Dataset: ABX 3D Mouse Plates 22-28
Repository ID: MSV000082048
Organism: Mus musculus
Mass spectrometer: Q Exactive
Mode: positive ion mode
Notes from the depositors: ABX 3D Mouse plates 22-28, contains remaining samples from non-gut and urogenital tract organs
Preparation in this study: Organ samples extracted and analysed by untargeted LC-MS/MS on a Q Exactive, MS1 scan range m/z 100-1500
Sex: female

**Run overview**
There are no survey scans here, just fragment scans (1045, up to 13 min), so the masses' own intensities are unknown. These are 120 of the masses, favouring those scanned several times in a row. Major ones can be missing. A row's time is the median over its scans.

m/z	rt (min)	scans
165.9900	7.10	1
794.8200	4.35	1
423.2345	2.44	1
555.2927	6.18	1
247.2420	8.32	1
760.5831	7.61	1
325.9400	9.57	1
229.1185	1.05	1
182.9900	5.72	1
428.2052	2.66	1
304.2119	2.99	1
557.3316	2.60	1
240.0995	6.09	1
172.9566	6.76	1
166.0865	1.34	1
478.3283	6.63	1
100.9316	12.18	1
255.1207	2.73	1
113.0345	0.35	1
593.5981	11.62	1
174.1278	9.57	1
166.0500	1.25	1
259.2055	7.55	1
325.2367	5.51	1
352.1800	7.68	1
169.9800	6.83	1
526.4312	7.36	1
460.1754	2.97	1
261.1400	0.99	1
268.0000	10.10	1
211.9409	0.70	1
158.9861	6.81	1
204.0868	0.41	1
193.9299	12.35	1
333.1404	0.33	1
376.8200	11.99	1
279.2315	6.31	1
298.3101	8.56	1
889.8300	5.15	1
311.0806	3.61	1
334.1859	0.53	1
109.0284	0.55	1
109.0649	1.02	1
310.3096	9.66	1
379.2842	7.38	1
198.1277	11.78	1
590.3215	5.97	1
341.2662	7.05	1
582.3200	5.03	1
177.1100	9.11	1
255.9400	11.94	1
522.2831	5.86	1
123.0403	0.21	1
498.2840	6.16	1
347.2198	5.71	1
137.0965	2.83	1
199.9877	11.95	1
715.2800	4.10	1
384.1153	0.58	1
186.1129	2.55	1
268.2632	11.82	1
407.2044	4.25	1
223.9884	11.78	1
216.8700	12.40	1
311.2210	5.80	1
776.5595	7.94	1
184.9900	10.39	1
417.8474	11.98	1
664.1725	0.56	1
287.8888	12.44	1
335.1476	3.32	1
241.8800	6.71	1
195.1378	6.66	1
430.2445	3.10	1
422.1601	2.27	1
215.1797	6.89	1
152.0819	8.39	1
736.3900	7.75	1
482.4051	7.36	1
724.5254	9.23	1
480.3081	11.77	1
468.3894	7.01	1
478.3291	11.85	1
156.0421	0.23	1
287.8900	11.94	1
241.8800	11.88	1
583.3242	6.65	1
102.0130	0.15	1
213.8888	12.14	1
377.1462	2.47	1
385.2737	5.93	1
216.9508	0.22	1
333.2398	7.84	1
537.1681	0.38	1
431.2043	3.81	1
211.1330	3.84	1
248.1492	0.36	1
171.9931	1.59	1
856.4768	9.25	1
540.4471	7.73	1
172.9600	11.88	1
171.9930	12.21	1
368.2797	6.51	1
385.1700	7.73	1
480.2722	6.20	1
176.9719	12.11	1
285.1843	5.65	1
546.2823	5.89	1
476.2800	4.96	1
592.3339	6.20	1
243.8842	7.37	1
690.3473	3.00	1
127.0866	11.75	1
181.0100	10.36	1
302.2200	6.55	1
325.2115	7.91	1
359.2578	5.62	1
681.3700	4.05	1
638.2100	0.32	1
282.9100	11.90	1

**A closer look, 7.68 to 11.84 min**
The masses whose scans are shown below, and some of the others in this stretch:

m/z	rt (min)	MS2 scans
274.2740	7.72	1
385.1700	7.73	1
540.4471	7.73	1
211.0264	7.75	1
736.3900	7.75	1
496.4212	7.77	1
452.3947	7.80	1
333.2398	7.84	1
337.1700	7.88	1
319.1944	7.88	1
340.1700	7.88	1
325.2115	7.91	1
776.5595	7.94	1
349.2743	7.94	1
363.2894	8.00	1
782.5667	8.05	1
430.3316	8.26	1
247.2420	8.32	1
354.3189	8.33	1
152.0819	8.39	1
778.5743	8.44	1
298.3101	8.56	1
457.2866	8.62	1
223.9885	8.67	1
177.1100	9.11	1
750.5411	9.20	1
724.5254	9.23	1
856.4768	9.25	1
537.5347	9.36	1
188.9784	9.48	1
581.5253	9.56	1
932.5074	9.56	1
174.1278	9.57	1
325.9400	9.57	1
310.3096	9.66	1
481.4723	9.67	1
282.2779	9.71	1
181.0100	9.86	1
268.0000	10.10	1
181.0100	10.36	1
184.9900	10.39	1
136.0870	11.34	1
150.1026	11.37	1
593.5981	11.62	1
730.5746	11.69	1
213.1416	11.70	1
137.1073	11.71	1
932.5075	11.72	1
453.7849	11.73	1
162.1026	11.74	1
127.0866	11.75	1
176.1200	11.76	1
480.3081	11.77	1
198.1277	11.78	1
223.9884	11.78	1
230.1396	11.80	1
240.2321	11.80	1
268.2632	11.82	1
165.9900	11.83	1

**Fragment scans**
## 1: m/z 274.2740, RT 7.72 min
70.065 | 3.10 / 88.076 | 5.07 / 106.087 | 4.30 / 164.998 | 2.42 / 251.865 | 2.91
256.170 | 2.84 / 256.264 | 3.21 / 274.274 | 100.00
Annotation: The ion is C16H36NO2+.

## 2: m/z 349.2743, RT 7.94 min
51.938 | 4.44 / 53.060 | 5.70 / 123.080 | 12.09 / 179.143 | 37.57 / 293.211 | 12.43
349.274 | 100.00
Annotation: The ion is C22H37O3+.

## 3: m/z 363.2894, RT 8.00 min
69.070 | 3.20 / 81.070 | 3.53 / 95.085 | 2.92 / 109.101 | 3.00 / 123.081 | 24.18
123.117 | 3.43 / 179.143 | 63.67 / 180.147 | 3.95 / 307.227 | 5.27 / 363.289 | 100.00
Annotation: The ion is C23H39O3+. Likely class: Fatty Acyls.

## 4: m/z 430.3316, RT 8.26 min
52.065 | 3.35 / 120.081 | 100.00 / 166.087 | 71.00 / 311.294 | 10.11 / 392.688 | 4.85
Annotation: C27H44NO3+; most likely C27H43NO3 as [M+H]+. No structure assigned.

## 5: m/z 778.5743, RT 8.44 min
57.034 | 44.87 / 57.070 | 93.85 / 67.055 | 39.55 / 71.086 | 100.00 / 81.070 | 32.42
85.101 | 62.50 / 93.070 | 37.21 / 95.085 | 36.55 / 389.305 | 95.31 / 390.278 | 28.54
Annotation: The ion is C45H81NO7P+.

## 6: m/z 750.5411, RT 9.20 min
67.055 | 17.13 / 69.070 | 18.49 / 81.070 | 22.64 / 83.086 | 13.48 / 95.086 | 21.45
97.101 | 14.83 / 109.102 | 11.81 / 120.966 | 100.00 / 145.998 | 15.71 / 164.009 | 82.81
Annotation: The ion is C41H78NNaO7P+. Likely class: Glycerophospholipids.

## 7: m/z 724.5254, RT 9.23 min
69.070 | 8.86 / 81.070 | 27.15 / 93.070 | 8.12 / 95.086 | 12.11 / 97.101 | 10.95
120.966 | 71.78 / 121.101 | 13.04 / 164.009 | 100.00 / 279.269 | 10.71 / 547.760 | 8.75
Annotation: C39H76NNaO7P+; most likely C39H76NO7P as [M+Na]+. No structure assigned.

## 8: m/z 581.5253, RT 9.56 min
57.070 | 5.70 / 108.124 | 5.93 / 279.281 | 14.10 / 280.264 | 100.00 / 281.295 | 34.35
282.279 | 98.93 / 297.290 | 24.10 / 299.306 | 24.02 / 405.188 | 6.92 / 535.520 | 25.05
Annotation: Best ion formula, uncertain: C35H69N2O4+.

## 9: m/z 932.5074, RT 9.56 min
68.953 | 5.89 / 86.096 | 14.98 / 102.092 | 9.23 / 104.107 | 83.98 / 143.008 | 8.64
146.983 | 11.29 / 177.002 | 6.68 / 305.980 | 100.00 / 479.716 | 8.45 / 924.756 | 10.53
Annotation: Small ions: 104.107 C5H14NO+, 102.092 C5H12NO+, 86.096 C5H12N+. Often a marker: 104.107 (choline); isomers are possible. Formula: undetermined. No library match.

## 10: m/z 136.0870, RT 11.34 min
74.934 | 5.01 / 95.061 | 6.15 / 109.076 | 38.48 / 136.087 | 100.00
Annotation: The ion is C7H10N3+.
Ranked candidates for C7H11N3O [M+H-H2O]+: 0.13 N-Acetylhistamine, CC(=O)NCCc1c[nH]cn1 | 0.87 something else

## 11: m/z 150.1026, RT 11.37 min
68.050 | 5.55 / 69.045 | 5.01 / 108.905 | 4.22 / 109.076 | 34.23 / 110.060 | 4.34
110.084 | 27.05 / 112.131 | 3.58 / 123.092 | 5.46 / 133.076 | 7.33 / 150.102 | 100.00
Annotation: The ion is C8H12N3+.

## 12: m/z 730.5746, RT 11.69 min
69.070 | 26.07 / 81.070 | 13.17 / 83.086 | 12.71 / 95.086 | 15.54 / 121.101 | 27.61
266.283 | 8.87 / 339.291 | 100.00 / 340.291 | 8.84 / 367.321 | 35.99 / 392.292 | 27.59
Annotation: The ion is C41H81NO7P+. This scan alone may not settle the call.

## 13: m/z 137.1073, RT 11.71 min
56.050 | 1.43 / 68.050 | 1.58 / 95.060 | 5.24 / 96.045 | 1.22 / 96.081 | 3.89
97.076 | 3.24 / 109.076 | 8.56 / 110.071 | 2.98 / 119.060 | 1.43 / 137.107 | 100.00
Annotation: The ion is C8H13N2+.

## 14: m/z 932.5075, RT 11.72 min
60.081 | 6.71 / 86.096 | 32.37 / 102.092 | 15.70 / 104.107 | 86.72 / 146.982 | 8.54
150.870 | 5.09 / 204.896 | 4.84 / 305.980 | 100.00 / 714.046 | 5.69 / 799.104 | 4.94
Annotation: Small ions: 104.107 C5H14NO+, 102.092 C5H12NO+, 86.096 C5H12N+, 60.081 C3H10N+. Often a marker: 104.107 (choline), 86.096 (leucine or isoleucine immonium); isomers are possible. Formula: undetermined. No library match.

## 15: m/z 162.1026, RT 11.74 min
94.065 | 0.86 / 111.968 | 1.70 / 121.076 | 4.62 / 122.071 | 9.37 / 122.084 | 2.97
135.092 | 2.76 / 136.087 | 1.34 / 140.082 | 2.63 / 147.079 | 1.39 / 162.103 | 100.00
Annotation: The ion is C9H12N3+.

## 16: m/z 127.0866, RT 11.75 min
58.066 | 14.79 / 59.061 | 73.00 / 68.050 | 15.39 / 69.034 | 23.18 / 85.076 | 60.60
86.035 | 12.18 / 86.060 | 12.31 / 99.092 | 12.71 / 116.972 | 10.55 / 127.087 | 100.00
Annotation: C6H11N2O+; most likely C6H10N2O as [M+H]+. No structure assigned.
Ranked candidates for C6H10N2O [M+H]+: 0.45 2,4-dimethyl-4,5-dihydro-1H-pyrimidin-6-one, CC1=NC(C)CC(=O)N1 | 0.06 2-methyl-1,4,5,6-tetrahydro-1,3-diazepin-7-one, CC1=NCCCC(=O)N1 | 0.49 something else

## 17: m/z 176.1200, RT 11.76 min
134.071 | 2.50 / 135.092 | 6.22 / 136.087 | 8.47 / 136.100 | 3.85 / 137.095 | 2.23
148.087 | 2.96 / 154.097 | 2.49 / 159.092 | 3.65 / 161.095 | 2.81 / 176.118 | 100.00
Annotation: The ion is C10H14N3+.

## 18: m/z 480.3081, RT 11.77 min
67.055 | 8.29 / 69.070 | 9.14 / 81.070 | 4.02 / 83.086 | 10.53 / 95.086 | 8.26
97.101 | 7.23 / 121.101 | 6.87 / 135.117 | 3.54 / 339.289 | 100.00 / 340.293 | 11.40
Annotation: Level 3: LPE 18:1 | C23H46NO7P | [M+H]+.

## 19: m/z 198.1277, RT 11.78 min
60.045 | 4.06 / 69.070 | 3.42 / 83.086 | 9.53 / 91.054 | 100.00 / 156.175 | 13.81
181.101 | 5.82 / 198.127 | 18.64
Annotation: The ion is C14H16N+. Likely class: Benzene and substituted derivatives.

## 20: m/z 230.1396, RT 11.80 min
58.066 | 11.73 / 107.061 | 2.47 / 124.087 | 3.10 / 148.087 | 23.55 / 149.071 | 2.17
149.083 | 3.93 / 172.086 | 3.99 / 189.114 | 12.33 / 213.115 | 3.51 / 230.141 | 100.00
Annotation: The ion is C12H16N5+.

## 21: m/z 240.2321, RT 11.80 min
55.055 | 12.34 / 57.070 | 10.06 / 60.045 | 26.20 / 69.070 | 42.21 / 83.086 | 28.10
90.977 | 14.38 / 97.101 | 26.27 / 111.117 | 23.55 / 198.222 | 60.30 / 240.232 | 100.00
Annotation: The ion is C15H30NO+.

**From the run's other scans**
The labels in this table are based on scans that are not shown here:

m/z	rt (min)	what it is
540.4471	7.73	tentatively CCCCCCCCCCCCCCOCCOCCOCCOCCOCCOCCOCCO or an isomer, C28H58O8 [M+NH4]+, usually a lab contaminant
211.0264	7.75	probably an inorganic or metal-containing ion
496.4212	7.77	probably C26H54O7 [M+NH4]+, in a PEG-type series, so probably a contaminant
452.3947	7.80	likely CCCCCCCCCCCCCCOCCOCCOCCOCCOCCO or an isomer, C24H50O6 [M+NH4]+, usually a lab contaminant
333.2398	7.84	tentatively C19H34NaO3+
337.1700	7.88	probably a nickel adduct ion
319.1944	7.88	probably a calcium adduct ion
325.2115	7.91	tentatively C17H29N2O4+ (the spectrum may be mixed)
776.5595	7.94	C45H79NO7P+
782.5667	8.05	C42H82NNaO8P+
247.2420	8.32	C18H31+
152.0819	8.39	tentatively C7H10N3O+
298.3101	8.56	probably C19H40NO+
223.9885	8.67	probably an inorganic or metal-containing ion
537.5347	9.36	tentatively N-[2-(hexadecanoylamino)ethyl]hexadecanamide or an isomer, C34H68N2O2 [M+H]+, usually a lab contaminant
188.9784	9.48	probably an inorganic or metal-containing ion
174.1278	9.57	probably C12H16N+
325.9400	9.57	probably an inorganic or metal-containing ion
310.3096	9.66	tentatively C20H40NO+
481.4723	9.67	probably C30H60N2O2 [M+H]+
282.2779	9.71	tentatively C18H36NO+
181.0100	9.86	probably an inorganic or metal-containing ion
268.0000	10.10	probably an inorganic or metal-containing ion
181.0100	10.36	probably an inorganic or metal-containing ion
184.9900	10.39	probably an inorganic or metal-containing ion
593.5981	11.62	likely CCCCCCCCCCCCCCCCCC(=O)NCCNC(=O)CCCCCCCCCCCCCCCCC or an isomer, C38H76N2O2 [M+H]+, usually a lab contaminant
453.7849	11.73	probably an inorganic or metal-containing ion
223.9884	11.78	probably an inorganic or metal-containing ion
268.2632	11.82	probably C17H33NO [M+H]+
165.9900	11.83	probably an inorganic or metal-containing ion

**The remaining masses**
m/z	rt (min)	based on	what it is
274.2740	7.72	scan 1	C16H36NO2+
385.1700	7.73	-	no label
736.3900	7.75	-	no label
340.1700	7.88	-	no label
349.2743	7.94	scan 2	C22H37O3+
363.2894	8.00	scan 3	C23H39O3+
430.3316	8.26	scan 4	probably C27H43NO3 [M+H]+
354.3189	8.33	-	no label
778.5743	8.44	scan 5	C45H81NO7P+
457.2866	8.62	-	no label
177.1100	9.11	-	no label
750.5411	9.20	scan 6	C41H78NNaO7P+
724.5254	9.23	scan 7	probably C39H76NO7P [M+Na]+
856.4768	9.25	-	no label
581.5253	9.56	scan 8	tentatively C35H69N2O4+
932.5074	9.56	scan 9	no label
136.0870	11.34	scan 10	C7H10N3+
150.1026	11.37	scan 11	C8H12N3+
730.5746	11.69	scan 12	probably C41H81NO7P+
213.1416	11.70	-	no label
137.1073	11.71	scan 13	C8H13N2+
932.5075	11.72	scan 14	no label
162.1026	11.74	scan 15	C9H12N3+
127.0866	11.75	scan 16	probably C6H10N2O [M+H]+
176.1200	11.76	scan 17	C10H14N3+
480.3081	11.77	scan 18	LPE 18:1, C23H46NO7P [M+H]+
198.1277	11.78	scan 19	C14H16N+
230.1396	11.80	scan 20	C12H16N5+
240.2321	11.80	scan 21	C15H30NO+